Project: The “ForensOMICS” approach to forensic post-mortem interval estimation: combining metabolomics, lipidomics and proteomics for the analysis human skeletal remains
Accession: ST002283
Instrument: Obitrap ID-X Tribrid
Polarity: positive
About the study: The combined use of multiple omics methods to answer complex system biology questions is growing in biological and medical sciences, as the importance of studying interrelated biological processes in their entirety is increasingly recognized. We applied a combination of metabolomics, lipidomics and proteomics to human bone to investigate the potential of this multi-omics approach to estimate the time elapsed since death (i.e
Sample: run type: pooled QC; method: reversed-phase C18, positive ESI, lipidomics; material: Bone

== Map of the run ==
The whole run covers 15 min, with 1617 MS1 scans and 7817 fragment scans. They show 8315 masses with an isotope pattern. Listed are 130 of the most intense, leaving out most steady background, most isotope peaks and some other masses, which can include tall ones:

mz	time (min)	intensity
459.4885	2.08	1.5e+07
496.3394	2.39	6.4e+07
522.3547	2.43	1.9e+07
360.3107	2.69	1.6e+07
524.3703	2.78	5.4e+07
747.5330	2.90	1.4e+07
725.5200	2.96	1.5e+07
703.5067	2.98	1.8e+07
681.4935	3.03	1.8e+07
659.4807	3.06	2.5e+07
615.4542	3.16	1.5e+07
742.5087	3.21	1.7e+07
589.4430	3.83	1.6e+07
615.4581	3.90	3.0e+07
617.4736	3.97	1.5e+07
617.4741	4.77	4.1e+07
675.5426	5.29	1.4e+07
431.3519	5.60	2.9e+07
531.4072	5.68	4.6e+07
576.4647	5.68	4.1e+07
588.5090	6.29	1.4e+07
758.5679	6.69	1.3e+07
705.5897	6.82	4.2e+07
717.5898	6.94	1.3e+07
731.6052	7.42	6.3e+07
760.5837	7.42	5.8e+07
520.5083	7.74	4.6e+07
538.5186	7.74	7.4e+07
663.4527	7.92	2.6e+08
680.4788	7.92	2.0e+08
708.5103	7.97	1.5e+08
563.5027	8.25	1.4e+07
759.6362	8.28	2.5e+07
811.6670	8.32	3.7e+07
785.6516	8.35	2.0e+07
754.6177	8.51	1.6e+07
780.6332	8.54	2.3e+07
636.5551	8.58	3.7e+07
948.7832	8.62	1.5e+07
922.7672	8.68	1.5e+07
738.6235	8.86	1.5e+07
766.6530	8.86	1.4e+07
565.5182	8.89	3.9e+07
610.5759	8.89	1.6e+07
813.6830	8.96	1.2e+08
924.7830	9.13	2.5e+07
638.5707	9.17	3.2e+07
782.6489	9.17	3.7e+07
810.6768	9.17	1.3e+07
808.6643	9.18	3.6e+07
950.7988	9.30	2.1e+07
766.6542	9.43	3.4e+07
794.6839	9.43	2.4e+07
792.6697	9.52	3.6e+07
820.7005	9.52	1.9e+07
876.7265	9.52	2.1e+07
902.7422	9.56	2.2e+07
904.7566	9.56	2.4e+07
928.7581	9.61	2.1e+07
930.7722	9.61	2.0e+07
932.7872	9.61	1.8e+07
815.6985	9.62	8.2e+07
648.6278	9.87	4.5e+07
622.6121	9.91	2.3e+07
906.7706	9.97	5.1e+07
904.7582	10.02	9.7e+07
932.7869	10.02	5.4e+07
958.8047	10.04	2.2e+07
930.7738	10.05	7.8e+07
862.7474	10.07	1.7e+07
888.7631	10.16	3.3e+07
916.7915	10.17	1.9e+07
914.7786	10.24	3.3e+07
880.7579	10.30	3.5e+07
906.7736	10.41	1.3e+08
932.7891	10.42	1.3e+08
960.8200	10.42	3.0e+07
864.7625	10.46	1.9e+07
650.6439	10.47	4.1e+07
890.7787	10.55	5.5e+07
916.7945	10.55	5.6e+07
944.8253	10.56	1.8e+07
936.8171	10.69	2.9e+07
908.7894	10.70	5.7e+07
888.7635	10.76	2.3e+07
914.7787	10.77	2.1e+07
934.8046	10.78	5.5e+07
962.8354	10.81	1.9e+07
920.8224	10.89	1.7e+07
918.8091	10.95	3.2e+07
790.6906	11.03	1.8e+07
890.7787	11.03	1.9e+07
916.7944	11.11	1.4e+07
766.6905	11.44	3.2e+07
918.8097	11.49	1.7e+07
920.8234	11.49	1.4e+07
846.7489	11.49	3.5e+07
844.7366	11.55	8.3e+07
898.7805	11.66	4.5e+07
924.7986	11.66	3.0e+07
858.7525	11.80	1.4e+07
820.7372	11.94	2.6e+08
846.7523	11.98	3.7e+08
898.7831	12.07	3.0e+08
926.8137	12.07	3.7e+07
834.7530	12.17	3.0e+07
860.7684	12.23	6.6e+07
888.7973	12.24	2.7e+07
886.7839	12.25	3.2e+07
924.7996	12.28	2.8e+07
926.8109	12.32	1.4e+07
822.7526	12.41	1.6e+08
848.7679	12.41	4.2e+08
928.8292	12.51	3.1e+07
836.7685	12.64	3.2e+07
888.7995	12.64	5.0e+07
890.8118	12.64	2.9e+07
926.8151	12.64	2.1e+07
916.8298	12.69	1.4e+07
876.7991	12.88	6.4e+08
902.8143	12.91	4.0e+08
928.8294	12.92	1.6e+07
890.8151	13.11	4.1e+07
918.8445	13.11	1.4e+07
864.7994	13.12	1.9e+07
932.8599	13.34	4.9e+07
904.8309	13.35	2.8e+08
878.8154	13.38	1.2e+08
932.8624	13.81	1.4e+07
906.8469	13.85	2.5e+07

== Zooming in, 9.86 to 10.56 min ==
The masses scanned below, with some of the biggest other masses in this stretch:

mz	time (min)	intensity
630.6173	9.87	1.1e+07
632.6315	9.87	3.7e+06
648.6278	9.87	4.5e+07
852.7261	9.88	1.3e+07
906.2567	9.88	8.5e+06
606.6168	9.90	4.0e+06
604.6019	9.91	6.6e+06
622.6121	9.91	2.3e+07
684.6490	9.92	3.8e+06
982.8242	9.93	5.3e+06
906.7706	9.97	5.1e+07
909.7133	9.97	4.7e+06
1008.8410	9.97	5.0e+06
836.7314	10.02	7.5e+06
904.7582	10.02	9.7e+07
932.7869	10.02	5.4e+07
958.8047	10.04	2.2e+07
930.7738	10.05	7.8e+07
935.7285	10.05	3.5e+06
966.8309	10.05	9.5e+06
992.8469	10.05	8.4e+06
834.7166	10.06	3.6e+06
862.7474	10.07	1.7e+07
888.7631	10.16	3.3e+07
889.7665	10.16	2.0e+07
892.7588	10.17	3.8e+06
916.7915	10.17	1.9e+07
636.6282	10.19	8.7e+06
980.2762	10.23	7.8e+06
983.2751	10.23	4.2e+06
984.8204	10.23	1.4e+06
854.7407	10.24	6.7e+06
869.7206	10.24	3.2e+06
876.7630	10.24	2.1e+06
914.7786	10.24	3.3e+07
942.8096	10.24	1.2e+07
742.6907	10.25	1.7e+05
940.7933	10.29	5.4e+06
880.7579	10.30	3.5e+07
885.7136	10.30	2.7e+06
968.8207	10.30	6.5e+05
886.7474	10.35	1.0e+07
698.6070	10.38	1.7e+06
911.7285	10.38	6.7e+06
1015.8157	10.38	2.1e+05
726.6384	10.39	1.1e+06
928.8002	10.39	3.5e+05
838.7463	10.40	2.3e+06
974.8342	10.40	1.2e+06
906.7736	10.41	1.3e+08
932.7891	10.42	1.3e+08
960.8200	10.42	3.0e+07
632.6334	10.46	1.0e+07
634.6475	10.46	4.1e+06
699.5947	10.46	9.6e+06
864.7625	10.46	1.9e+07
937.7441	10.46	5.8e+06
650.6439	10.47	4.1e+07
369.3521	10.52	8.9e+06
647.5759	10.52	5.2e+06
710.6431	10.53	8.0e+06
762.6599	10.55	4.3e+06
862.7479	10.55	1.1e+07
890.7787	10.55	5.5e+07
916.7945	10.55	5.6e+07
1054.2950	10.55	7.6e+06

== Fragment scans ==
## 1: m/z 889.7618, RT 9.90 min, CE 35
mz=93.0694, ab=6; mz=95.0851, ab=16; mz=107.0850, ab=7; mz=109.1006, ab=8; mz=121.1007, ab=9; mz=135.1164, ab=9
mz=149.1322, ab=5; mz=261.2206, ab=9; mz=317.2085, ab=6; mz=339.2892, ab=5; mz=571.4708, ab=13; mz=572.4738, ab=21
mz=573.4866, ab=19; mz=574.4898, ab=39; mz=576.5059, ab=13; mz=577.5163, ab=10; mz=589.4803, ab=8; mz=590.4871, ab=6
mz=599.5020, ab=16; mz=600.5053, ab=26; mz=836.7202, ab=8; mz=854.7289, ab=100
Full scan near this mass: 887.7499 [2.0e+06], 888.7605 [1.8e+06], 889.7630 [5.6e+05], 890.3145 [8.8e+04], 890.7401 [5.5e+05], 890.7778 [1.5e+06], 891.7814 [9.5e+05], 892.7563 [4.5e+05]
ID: Ion formula probably C54H101N2O7+. Another ion of the same compound would help confirm this.
Peak formulas, by exact mass: m/z 93.0694 C7H9+; m/z 95.0851 C7H11+; m/z 107.0850 C8H11+; m/z 109.1006 C8H13+; m/z 121.1007 C9H13+; m/z 135.1164 C10H15+; m/z 149.1322 C11H17+; m/z 261.2206 C18H29O+; m/z 339.2892 C21H39O3+; m/z 571.4708 C37H63O4+; m/z 573.4866 C37H65O4+; m/z 577.5163 C37H69O4+; m/z 589.4803 C37H65O5+; m/z 599.5020 C39H67O4+

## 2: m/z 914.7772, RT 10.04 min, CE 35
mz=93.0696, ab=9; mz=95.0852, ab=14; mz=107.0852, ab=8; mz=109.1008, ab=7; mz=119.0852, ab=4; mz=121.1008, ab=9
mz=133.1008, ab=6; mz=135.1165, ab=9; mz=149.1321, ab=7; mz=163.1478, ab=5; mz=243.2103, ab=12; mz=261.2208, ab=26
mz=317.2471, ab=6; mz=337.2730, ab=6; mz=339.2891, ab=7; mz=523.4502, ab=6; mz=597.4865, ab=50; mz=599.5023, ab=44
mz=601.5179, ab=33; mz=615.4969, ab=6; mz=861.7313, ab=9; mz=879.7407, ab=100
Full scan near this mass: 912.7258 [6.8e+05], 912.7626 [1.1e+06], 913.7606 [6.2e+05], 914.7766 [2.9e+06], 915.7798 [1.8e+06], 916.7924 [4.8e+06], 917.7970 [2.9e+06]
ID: Ion C57H104NO7+, likely [M+NH4]+ of C57H100O7; structure open. Class: Glycerolipids.
Peak formulas, by exact mass: m/z 93.0696 C7H9+; m/z 95.0852 C7H11+; m/z 107.0852 C8H11+; m/z 109.1008 C8H13+; m/z 119.0852 C9H11+; m/z 121.1008 C9H13+; m/z 133.1008 C10H13+; m/z 135.1165 C10H15+; m/z 149.1321 C11H17+; m/z 163.1478 C12H19+; m/z 243.2103 C18H27+; m/z 261.2208 C18H29O+; m/z 317.2471 C21H33O2+; m/z 337.2730 C21H37O3+; m/z 339.2891 C21H39O3+; m/z 523.4502 C36H59O2+; m/z 597.4865 C39H65O4+; m/z 599.5023 C39H67O4+; m/z 601.5179 C39H69O4+; m/z 615.4969 C39H67O5+; m/z 861.7313 C57H97O5+; m/z 879.7407 C57H99O6+

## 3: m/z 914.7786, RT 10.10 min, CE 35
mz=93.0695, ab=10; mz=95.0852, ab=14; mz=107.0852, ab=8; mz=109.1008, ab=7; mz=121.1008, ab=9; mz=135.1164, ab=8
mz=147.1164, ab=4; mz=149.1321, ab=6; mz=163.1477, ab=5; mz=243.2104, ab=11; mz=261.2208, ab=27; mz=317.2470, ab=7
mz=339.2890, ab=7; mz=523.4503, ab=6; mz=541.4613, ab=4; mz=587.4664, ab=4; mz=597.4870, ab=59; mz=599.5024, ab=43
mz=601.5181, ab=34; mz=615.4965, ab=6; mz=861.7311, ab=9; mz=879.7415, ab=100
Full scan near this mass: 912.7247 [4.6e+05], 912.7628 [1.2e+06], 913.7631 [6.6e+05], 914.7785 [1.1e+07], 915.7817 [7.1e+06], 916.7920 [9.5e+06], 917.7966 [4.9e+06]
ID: Ion C57H104NO7+, likely [M+NH4]+ of C57H100O7; structure open. Class: Glycerolipids.
Peak formulas, by exact mass: m/z 93.0695 C7H9+; m/z 95.0852 C7H11+; m/z 107.0852 C8H11+; m/z 109.1008 C8H13+; m/z 121.1008 C9H13+; m/z 135.1164 C10H15+; m/z 147.1164 C11H15+; m/z 149.1321 C11H17+; m/z 163.1477 C12H19+; m/z 243.2104 C18H27+; m/z 261.2208 C18H29O+; m/z 317.2470 C21H33O2+; m/z 339.2890 C21H39O3+; m/z 523.4503 C36H59O2+; m/z 541.4613 C36H61O3+; m/z 587.4664 C37H63O5+; m/z 597.4870 C39H65O4+; m/z 599.5024 C39H67O4+; m/z 601.5181 C39H69O4+; m/z 615.4965 C39H67O5+; m/z 861.7311 C57H97O5+; m/z 879.7415 C57H99O6+

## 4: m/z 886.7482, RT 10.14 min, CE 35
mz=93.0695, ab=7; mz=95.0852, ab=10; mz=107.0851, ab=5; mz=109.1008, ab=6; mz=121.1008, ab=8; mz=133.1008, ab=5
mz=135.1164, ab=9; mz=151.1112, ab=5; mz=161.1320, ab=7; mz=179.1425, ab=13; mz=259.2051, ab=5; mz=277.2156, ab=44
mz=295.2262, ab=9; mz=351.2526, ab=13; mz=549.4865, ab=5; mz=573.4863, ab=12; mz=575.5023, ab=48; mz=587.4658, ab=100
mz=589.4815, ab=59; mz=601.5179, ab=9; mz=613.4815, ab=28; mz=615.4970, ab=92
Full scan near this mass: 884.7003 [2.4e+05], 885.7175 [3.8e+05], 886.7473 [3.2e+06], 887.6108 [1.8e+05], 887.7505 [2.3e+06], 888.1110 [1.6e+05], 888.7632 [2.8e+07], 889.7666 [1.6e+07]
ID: Ion formula probably C55H100NO7+.
Peak formulas, by exact mass: m/z 93.0695 C7H9+; m/z 95.0852 C7H11+; m/z 107.0851 C8H11+; m/z 109.1008 C8H13+; m/z 121.1008 C9H13+; m/z 133.1008 C10H13+; m/z 135.1164 C10H15+; m/z 151.1112 C10H15O+; m/z 161.1320 C12H17+; m/z 179.1425 C12H19O+; m/z 259.2051 C18H27O+; m/z 277.2156 C18H29O2+; m/z 295.2262 C18H31O3+; m/z 351.2526 C21H35O4+; m/z 549.4865 C35H65O4+; m/z 573.4863 C37H65O4+; m/z 575.5023 C37H67O4+; m/z 587.4658 C37H63O5+; m/z 589.4815 C37H65O5+; m/z 601.5179 C39H69O4+; m/z 613.4815 C39H65O5+; m/z 615.4970 C39H67O5+

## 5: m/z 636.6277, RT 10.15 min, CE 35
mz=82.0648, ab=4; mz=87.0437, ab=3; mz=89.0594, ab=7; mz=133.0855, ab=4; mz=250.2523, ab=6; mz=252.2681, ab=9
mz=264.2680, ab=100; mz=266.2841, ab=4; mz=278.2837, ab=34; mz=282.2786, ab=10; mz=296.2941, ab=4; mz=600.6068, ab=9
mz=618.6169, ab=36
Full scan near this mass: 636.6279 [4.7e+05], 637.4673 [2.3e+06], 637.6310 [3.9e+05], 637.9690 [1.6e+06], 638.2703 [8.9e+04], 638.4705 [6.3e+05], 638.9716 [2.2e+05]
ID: Cer 41:1;O2, C41H81NO3, [M+H]+; ceramide by its class-specific fragments.
Peak formulas, by exact mass: m/z 82.0648 C5H8N+; m/z 250.2523 C17H32N+; m/z 252.2681 C17H34N+; m/z 264.2680 C18H34N+; m/z 278.2837 C19H36N+; m/z 282.2786 C18H36NO+; m/z 296.2941 C19H38NO+; m/z 600.6068 C41H78NO+; m/z 618.6169 C41H80NO2+

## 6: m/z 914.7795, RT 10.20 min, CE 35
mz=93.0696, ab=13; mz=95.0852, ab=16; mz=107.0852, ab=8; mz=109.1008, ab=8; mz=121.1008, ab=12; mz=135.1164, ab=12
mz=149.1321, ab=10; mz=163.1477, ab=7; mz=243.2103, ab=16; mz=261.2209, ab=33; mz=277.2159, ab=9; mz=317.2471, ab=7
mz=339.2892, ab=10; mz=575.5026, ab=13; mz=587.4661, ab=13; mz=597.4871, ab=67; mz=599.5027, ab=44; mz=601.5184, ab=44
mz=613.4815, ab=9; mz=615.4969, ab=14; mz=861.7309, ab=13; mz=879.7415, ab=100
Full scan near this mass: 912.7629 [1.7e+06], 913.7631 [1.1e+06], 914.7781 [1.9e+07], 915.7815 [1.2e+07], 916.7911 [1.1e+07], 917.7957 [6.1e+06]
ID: Ion C57H104NO7+, likely [M+NH4]+ of C57H100O7; structure open. Class: Glycerolipids.
Peak formulas, by exact mass: m/z 93.0696 C7H9+; m/z 95.0852 C7H11+; m/z 107.0852 C8H11+; m/z 109.1008 C8H13+; m/z 121.1008 C9H13+; m/z 135.1164 C10H15+; m/z 149.1321 C11H17+; m/z 163.1477 C12H19+; m/z 243.2103 C18H27+; m/z 261.2209 C18H29O+; m/z 277.2159 C18H29O2+; m/z 317.2471 C21H33O2+; m/z 339.2892 C21H39O3+; m/z 575.5026 C37H67O4+; m/z 587.4661 C37H63O5+; m/z 597.4871 C39H65O4+; m/z 599.5027 C39H67O4+; m/z 601.5184 C39H69O4+; m/z 613.4815 C39H65O5+; m/z 615.4969 C39H67O5+; m/z 861.7309 C57H97O5+; m/z 879.7415 C57H99O6+

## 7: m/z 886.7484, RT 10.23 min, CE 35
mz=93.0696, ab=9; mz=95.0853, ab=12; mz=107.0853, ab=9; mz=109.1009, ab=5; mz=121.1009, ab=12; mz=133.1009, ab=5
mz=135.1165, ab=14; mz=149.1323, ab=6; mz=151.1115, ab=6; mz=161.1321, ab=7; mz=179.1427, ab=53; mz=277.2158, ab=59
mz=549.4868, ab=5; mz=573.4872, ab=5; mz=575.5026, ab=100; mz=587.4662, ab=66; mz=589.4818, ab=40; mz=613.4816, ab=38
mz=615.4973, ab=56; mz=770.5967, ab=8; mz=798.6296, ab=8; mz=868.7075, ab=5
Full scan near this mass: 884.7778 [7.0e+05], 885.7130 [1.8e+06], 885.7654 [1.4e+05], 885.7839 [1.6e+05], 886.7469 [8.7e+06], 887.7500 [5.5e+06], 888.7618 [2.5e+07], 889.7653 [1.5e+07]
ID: Ion formula probably C55H100NO7+.
Peak formulas, by exact mass: m/z 93.0696 C7H9+; m/z 95.0853 C7H11+; m/z 107.0853 C8H11+; m/z 109.1009 C8H13+; m/z 121.1009 C9H13+; m/z 133.1009 C10H13+; m/z 135.1165 C10H15+; m/z 149.1323 C11H17+; m/z 151.1115 C10H15O+; m/z 161.1321 C12H17+; m/z 179.1427 C12H19O+; m/z 277.2158 C18H29O2+; m/z 549.4868 C35H65O4+; m/z 573.4872 C37H65O4+; m/z 575.5026 C37H67O4+; m/z 587.4662 C37H63O5+; m/z 589.4818 C37H65O5+; m/z 613.4816 C39H65O5+; m/z 615.4973 C39H67O5+

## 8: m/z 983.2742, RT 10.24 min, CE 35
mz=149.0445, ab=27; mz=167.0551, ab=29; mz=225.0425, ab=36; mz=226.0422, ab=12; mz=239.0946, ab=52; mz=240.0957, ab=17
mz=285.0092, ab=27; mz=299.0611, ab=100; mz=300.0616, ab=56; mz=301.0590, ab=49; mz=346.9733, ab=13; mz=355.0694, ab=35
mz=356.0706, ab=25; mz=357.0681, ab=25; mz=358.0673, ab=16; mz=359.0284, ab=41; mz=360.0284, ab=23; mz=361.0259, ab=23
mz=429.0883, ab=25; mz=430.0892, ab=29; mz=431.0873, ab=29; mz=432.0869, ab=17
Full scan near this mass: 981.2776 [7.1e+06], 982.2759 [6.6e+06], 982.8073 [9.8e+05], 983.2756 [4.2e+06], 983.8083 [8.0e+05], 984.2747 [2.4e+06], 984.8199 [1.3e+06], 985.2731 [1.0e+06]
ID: Reads as siloxane background ion.

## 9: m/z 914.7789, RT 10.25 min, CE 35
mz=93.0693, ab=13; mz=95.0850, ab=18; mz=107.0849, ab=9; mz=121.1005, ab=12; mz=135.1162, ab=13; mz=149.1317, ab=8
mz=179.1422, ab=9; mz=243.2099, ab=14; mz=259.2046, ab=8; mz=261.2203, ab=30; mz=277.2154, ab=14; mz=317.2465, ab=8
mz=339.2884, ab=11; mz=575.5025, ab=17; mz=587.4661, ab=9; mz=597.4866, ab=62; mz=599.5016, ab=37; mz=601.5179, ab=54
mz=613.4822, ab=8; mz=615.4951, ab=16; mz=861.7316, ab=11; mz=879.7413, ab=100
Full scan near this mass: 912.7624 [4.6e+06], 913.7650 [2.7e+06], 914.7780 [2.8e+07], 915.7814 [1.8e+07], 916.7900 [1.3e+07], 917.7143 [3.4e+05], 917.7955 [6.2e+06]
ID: Ion C57H104NO7+, likely [M+NH4]+ of C57H100O7; structure open. Class: Glycerolipids.
Peak formulas, by exact mass: m/z 93.0693 C7H9+; m/z 95.0850 C7H11+; m/z 107.0849 C8H11+; m/z 121.1005 C9H13+; m/z 135.1162 C10H15+; m/z 149.1317 C11H17+; m/z 179.1422 C12H19O+; m/z 243.2099 C18H27+; m/z 259.2046 C18H27O+; m/z 261.2203 C18H29O+; m/z 277.2154 C18H29O2+; m/z 317.2465 C21H33O2+; m/z 339.2884 C21H39O3+; m/z 575.5025 C37H67O4+; m/z 587.4661 C37H63O5+; m/z 597.4866 C39H65O4+; m/z 599.5016 C39H67O4+; m/z 601.5179 C39H69O4+; m/z 613.4822 C39H65O5+; m/z 615.4951 C39H67O5+; m/z 861.7316 C57H97O5+; m/z 879.7413 C57H99O6+

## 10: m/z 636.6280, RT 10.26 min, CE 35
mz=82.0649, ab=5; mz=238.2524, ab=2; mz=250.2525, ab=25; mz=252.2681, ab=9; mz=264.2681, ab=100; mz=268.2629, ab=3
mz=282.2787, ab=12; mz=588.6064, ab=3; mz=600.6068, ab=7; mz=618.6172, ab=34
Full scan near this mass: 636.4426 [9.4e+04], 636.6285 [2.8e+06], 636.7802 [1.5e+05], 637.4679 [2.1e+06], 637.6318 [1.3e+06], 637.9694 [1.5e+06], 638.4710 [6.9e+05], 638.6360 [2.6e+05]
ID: Level 3: Cer 18:1;O2/23:0 | C41H81NO3 | [M+H]+. Double-bond positions are not determined.
Peak formulas, by exact mass: m/z 82.0649 C5H8N+; m/z 250.2525 C17H32N+; m/z 252.2681 C17H34N+; m/z 264.2681 C18H34N+; m/z 282.2787 C18H36NO+; m/z 600.6068 C41H78NO+; m/z 618.6172 C41H80NO2+

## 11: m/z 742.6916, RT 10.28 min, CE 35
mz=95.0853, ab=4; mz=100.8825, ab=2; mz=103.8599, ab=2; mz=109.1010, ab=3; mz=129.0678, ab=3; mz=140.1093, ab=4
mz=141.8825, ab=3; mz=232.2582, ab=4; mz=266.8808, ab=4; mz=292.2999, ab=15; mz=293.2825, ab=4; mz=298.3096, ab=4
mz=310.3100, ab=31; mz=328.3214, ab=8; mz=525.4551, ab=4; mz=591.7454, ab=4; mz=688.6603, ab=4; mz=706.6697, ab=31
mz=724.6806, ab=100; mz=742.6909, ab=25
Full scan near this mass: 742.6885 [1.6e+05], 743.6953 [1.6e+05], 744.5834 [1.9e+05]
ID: Neutral losses: H2O to 724.6806, 2 H2O to 706.6697. Ranked ion formulas (unconfirmed): C45H92NO6+ 0.90. If right, neutral C45H91NO6, [M+H]+. If C45H92NO6+: fragment formulas: 724.6806 C45H90NO5+, 706.6697 C45H88NO4+, 688.6603 C45H86NO3+, 310.3100 C20H40NO+, 298.3096 C19H40NO+, 293.2825 C20H37O+, 292.2999 C20H38N+. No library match.

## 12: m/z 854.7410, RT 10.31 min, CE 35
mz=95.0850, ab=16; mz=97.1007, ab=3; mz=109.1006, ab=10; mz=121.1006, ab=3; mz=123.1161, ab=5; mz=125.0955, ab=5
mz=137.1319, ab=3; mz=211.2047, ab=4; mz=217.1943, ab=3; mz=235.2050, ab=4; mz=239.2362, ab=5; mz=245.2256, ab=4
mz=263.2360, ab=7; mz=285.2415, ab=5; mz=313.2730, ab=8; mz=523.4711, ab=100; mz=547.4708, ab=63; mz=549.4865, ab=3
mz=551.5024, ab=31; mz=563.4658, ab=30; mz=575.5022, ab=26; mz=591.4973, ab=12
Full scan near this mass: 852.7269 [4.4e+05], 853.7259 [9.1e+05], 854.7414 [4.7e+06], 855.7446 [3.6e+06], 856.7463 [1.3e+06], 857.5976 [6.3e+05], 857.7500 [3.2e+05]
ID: By mass alone: 125.0955 C8H13O+, 109.1006 C8H13+, 95.0850 C7H11+. No formula scored well. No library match.

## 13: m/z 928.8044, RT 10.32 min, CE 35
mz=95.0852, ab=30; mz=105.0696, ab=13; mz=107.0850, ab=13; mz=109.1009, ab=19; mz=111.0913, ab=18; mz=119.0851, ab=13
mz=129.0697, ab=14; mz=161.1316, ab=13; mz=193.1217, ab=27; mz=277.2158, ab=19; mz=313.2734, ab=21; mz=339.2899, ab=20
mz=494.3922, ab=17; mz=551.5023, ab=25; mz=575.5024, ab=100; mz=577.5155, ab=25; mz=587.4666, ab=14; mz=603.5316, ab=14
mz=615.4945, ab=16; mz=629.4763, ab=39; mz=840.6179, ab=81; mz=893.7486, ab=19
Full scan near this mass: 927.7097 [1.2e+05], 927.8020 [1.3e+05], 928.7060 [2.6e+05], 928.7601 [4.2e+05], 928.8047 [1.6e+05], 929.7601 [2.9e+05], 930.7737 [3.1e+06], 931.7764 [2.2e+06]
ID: By mass alone: 161.1316 C12H17+, 129.0697 C10H9+, 119.0851 C9H11+, 111.0913 C6H11N2+, 109.1009 C8H13+, 107.0850 C8H11+, 105.0696 C8H9+, 95.0852 C7H11+. No formula scored well. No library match. The spectrum may be mixed.

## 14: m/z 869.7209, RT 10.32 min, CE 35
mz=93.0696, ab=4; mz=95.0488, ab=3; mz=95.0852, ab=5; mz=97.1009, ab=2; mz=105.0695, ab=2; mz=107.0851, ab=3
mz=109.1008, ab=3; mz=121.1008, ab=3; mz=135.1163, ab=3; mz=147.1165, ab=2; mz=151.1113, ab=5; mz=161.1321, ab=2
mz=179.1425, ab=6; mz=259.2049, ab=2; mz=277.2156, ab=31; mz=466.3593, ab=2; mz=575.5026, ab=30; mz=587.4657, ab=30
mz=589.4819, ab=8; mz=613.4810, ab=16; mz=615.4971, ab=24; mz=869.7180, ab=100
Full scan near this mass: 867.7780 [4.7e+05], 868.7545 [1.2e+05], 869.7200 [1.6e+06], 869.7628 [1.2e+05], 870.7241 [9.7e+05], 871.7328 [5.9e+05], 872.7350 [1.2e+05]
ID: Ion formula probably C53H98NaO7+.
Peak formulas, by exact mass: m/z 93.0696 C7H9+; m/z 95.0488 C6H7O+; m/z 95.0852 C7H11+; m/z 97.1009 C7H13+; m/z 105.0695 C8H9+; m/z 107.0851 C8H11+; m/z 109.1008 C8H13+; m/z 121.1008 C9H13+; m/z 135.1163 C10H15+; m/z 147.1165 C11H15+; m/z 151.1113 C10H15O+; m/z 161.1321 C12H17+; m/z 179.1425 C12H19O+; m/z 259.2049 C18H27O+; m/z 277.2156 C18H29O2+; m/z 575.5026 C37H67O4+; m/z 587.4657 C37H63O5+; m/z 589.4819 C37H65O5+; m/z 615.4971 C39H67O5+; m/z 869.7180 C53H98NaO7+ (precursor)

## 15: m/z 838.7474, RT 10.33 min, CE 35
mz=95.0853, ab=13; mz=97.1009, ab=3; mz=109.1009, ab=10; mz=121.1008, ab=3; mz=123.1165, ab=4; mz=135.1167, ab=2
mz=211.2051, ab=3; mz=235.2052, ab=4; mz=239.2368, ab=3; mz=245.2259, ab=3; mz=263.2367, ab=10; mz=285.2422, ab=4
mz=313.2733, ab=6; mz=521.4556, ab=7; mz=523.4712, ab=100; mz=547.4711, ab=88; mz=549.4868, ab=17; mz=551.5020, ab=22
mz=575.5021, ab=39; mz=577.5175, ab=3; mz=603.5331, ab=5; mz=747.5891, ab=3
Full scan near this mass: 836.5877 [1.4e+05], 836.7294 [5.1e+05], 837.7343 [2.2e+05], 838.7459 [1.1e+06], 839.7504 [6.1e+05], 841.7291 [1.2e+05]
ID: Ion formula probably C51H100NO7+.
Peak formulas, by exact mass: m/z 95.0853 C7H11+; m/z 109.1009 C8H13+; m/z 263.2367 C18H31O+; m/z 313.2733 C19H37O3+; m/z 521.4556 C33H61O4+; m/z 523.4712 C33H63O4+; m/z 549.4868 C35H65O4+; m/z 551.5020 C35H67O4+

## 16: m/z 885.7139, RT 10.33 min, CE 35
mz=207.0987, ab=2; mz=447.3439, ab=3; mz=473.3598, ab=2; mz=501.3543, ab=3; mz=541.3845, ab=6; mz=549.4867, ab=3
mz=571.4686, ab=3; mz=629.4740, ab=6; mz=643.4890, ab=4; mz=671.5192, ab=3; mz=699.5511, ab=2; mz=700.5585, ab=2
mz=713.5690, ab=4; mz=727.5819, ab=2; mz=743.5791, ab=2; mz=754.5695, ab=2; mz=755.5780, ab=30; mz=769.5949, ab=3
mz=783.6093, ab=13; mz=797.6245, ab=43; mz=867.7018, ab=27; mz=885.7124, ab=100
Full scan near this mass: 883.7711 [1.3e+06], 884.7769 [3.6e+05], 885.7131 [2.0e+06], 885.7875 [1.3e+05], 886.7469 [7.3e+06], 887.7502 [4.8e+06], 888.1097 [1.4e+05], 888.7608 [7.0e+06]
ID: Ion formula probably C53H98NaO8+.
Peak formulas, by exact mass: m/z 207.0987 C10H16NaO3+; m/z 501.3543 C29H50NaO5+; m/z 541.3845 C32H54NaO5+; m/z 549.4867 C35H65O4+; m/z 629.4740 C37H66NaO6+; m/z 643.4890 C38H68NaO6+; m/z 671.5192 C40H72NaO6+; m/z 699.5511 C42H76NaO6+; m/z 713.5690 C43H78NaO6+; m/z 727.5819 C44H80NaO6+; m/z 743.5791 C44H80NaO7+; m/z 755.5780 C45H80NaO7+; m/z 769.5949 C46H82NaO7+; m/z 783.6093 C47H84NaO7+; m/z 797.6245 C48H86NaO7+; m/z 867.7018 C53H96NaO7+; m/z 885.7124 C53H98NaO8+ (precursor)

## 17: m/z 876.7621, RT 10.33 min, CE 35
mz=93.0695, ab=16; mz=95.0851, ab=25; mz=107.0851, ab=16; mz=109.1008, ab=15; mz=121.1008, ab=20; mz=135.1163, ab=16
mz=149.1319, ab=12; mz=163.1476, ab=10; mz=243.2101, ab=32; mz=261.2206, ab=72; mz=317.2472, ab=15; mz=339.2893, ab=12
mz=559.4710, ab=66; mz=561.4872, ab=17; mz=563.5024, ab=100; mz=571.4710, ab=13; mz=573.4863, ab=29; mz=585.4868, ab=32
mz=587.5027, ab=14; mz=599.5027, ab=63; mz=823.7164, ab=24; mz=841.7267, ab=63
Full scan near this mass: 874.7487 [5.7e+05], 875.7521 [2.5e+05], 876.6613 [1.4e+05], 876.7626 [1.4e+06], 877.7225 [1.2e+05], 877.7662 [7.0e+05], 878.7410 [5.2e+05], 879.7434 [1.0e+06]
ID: Ion formula probably C54H102NO7+.
Peak formulas, by exact mass: m/z 93.0695 C7H9+; m/z 95.0851 C7H11+; m/z 107.0851 C8H11+; m/z 109.1008 C8H13+; m/z 121.1008 C9H13+; m/z 135.1163 C10H15+; m/z 149.1319 C11H17+; m/z 163.1476 C12H19+; m/z 243.2101 C18H27+; m/z 261.2206 C18H29O+; m/z 317.2472 C21H33O2+; m/z 339.2893 C21H39O3+; m/z 559.4710 C36H63O4+; m/z 561.4872 C36H65O4+; m/z 563.5024 C36H67O4+; m/z 573.4863 C37H65O4+; m/z 587.5027 C38H67O4+; m/z 823.7164 C54H95O5+; m/z 841.7267 C54H97O6+

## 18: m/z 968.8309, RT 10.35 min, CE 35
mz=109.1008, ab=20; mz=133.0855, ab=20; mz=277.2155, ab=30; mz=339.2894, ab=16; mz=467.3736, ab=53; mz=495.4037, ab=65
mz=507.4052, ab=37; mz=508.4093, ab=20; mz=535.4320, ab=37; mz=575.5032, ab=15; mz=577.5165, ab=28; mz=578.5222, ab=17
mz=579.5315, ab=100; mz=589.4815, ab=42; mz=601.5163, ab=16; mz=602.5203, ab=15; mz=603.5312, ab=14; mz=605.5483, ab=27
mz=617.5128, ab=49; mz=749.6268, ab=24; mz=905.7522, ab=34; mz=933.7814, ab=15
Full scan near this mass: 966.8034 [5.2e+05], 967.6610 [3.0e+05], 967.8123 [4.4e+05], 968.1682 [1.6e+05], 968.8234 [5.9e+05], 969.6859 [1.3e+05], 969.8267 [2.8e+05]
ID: By mass alone: 133.0855 C6H13O3+, 109.1008 C8H13+. No formula scored well. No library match.

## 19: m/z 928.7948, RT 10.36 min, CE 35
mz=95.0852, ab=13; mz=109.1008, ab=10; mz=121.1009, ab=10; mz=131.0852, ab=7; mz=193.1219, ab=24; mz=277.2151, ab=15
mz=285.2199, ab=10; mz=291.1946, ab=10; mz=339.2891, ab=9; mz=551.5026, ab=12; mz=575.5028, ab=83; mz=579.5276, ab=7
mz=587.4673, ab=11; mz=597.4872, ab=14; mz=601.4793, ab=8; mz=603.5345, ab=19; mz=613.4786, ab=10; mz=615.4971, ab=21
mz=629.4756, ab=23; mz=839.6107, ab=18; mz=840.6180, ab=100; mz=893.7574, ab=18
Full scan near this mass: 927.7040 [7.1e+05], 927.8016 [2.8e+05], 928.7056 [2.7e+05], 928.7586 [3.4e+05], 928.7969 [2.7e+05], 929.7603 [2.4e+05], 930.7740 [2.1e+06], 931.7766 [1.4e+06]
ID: Ion formula probably C58H106NO7+. Another ion of the same compound would help confirm this. The spectrum may be mixed.
Peak formulas, by exact mass: m/z 95.0852 C7H11+; m/z 109.1008 C8H13+; m/z 121.1009 C9H13+; m/z 131.0852 C10H11+; m/z 193.1219 C12H17O2+; m/z 277.2151 C18H29O2+; m/z 285.2199 C20H29O+; m/z 291.1946 C18H27O3+; m/z 339.2891 C21H39O3+; m/z 551.5026 C35H67O4+; m/z 575.5028 C37H67O4+; m/z 587.4673 C37H63O5+; m/z 597.4872 C39H65O4+; m/z 601.4793 C38H65O5+; m/z 603.5345 C39H71O4+; m/z 613.4786 C39H65O5+; m/z 615.4971 C39H67O5+; m/z 629.4756 C39H65O6+; m/z 893.7574 C58H101O6+

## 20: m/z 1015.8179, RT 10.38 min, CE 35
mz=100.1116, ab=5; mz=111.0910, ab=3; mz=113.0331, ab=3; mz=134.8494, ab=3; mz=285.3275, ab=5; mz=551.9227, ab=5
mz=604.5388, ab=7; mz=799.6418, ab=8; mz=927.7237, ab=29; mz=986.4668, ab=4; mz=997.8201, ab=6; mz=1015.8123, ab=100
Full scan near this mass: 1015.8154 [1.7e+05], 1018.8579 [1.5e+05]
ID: By mass alone: 111.0910 C6H11N2+, 100.1116 C6H14N+. No formula scored well. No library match.

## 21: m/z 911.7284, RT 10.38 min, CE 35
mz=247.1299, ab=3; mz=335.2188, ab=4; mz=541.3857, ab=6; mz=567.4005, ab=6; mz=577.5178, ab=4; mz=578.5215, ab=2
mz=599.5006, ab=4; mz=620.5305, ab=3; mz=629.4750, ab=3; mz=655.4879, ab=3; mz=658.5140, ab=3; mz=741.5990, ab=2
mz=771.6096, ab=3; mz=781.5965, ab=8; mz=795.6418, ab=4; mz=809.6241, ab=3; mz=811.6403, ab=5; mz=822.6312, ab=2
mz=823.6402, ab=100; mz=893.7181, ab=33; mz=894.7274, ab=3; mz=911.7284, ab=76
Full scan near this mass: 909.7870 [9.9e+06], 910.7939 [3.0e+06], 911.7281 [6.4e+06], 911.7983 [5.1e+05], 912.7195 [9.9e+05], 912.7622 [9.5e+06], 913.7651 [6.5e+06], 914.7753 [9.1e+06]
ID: Ion formula probably C55H100NaO8+.
Peak formulas, by exact mass: m/z 335.2188 C18H32NaO4+; m/z 541.3857 C32H54NaO5+; m/z 567.4005 C34H56NaO5+; m/z 577.5178 C37H69O4+; m/z 811.6403 C49H88NaO7+; m/z 823.6402 C50H88NaO7+; m/z 893.7181 C55H98NaO7+; m/z 911.7284 C55H100NaO8+ (precursor)

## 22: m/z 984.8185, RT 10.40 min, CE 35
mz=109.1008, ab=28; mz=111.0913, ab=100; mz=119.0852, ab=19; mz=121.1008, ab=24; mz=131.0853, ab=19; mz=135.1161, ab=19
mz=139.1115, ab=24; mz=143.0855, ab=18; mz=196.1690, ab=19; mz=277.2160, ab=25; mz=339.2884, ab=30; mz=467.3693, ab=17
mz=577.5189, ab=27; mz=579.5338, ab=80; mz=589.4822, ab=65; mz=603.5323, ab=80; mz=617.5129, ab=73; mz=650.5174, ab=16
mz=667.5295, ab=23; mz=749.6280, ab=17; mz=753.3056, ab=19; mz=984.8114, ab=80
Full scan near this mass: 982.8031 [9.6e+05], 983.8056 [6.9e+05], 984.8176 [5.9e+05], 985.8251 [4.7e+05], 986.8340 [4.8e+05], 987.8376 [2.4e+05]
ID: By mass alone: 143.0855 C11H11+, 139.1115 C9H15O+, 135.1161 C10H15+, 131.0853 C10H11+, 121.1008 C9H13+, 119.0852 C9H11+, 111.0913 C6H11N2+, 109.1008 C8H13+. No formula scored well. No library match.

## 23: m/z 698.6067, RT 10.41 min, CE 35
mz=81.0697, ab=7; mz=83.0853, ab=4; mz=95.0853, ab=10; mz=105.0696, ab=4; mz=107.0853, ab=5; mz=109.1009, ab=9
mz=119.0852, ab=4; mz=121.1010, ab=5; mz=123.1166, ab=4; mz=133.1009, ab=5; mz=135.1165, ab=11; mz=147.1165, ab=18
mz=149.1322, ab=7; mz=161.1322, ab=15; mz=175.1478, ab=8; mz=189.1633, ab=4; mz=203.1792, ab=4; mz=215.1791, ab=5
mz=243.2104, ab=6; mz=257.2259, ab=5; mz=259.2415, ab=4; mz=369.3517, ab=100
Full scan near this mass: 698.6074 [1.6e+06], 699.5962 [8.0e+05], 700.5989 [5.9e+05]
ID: Ion C45H80NO4+, likely [M+NH4]+ of C45H76O4; structure open.
Peak formulas, by exact mass: m/z 81.0697 C6H9+; m/z 95.0853 C7H11+; m/z 107.0853 C8H11+; m/z 109.1009 C8H13+; m/z 119.0852 C9H11+; m/z 121.1010 C9H13+; m/z 123.1166 C9H15+; m/z 133.1009 C10H13+; m/z 135.1165 C10H15+; m/z 147.1165 C11H15+; m/z 149.1322 C11H17+; m/z 161.1322 C12H17+; m/z 175.1478 C13H19+; m/z 203.1792 C15H23+; m/z 215.1791 C16H23+; m/z 243.2104 C18H27+; m/z 257.2259 C19H29+; m/z 259.2415 C19H31+; m/z 369.3517 C27H45+

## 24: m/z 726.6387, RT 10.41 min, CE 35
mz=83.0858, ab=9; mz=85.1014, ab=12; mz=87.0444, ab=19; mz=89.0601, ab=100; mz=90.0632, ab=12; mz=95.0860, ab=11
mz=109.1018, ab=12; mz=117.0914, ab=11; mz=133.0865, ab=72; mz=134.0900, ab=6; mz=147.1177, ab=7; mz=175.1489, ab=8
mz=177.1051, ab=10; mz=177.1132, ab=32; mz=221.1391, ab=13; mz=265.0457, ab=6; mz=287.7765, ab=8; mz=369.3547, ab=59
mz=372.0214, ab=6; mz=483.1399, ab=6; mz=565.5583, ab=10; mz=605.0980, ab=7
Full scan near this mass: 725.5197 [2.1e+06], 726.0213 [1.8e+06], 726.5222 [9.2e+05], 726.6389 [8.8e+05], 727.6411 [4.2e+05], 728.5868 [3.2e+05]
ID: By mass alone: 85.1014 C6H13+, 83.0858 C6H11+. No formula scored well. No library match. The spectrum may be mixed.

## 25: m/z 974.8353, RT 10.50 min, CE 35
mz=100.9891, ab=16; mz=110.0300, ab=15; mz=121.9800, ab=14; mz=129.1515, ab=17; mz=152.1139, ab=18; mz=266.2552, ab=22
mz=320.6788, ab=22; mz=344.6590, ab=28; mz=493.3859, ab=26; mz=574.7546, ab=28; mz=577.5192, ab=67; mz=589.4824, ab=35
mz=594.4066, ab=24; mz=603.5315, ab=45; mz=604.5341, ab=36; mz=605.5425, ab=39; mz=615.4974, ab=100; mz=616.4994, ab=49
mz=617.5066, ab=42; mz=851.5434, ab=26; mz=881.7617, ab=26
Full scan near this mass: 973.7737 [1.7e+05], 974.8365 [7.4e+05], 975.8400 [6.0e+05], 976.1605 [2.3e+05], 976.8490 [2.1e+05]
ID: Ion formula probably C60H112NO8+.

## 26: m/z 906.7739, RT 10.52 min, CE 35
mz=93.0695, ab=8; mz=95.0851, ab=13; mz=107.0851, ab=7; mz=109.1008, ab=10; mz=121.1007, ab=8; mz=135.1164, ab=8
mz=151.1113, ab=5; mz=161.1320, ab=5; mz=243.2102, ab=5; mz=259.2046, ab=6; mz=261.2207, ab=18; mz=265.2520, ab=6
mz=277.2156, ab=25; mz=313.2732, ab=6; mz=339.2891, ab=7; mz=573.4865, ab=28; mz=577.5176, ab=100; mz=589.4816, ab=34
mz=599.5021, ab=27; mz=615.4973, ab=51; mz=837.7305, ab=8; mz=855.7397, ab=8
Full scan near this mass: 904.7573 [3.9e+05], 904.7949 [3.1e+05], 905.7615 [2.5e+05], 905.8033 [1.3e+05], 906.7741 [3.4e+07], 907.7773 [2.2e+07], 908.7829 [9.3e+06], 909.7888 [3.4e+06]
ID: Tentative: TG 52:3;O2 (C55H100O8, [M+NH4]+). Belongs to triacylglycerol.
Peak formulas, by exact mass: m/z 107.0851 C8H11+; m/z 109.1008 C8H13+; m/z 121.1007 C9H13+; m/z 135.1164 C10H15+; m/z 243.2102 C18H27+; m/z 261.2207 C18H29O+; m/z 265.2520 C18H33O+; m/z 277.2156 C18H29O2+; m/z 313.2732 C19H37O3+; m/z 339.2891 C21H39O3+; m/z 573.4865 C37H65O4+; m/z 577.5176 C37H69O4+; m/z 589.4816 C37H65O5+

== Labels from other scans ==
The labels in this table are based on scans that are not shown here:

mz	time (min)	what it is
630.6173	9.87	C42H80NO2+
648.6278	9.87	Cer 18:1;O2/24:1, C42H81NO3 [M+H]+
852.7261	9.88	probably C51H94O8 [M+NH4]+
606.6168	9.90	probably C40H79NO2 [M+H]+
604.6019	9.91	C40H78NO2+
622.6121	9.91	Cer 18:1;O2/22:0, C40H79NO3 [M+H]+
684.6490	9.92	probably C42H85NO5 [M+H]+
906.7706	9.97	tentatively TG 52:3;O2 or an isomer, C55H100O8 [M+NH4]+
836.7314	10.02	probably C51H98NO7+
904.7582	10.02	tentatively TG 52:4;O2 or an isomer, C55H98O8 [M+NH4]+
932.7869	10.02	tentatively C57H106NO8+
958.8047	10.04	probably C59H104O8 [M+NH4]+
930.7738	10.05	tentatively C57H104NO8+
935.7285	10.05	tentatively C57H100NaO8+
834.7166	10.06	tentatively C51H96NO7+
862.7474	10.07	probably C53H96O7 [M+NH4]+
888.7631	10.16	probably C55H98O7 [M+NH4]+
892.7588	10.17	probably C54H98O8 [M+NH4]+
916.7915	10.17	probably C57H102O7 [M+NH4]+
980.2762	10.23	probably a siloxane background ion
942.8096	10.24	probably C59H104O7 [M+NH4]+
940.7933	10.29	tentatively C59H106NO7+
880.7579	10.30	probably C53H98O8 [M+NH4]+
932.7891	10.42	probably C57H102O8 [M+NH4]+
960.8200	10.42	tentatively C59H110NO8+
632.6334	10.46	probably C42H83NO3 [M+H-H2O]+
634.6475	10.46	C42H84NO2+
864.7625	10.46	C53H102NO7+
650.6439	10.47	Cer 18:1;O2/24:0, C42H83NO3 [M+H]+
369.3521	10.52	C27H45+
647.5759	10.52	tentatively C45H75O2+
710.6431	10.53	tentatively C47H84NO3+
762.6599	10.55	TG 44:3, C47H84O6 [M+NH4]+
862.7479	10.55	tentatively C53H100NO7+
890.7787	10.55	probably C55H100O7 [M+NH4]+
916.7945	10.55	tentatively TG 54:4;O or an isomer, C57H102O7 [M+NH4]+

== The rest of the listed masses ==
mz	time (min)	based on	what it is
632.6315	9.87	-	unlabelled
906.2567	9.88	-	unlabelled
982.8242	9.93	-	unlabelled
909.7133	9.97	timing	probably [M+Na]+ of the molecule that gives 904.7582 (tentatively TG 52:4;O2 or an isomer)
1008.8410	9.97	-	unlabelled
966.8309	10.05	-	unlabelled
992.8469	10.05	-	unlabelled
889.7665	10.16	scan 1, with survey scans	probably an isotope peak of 888.7631, and not the ion that its scan alone suggests
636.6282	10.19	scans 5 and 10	Cer 41:1;O2, C41H81NO3 [M+H]+
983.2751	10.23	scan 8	probably a siloxane background ion
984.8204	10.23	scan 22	unlabelled
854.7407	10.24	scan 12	unlabelled
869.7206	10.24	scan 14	tentatively C53H98NaO7+
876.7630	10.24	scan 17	tentatively C54H102NO7+
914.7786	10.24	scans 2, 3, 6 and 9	probably C57H100O7 [M+NH4]+
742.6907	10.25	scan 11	unlabelled
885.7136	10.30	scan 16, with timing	probably [M+Na]+ of the molecule that gives 880.7579 (C53H98O8)
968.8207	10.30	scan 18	unlabelled
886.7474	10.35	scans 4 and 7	tentatively C55H100NO7+
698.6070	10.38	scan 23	probably C45H76O4 [M+NH4]+
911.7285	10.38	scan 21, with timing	probably [M+Na]+ of the molecule that gives 906.7736 (tentatively TG 52:3;O2 or an isomer)
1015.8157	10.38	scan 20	unlabelled
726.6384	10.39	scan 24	unlabelled
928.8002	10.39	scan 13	unlabelled
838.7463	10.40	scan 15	tentatively C51H100NO7+
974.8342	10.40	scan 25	tentatively C60H112NO8+
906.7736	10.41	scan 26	tentatively TG 52:3;O2 or an isomer, C55H100O8 [M+NH4]+
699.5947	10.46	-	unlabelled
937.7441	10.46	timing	probably [M+Na]+ of the molecule that gives 932.7891 (C57H102O8)
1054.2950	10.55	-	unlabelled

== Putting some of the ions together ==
- At 10.02 min, 2 masses probably come from one molecule, tentatively TG 52:4;O2 or an isomer (C55H98O8): 904.7582 [M+NH4]+ and 909.7133 [M+Na]+.
- At 10.30 min, 2 masses probably come from one molecule, C53H98O8: 880.7579 [M+NH4]+ and 885.7136 [M+Na]+.
- At 10.41 min, 2 masses probably come from one molecule, tentatively TG 52:3;O2 or an isomer (C55H100O8): 906.7736 [M+NH4]+ and 911.7285 [M+Na]+.
- At 10.42 min, 2 masses probably come from one molecule, C57H102O8: 932.7891 [M+NH4]+ and 937.7441 [M+Na]+.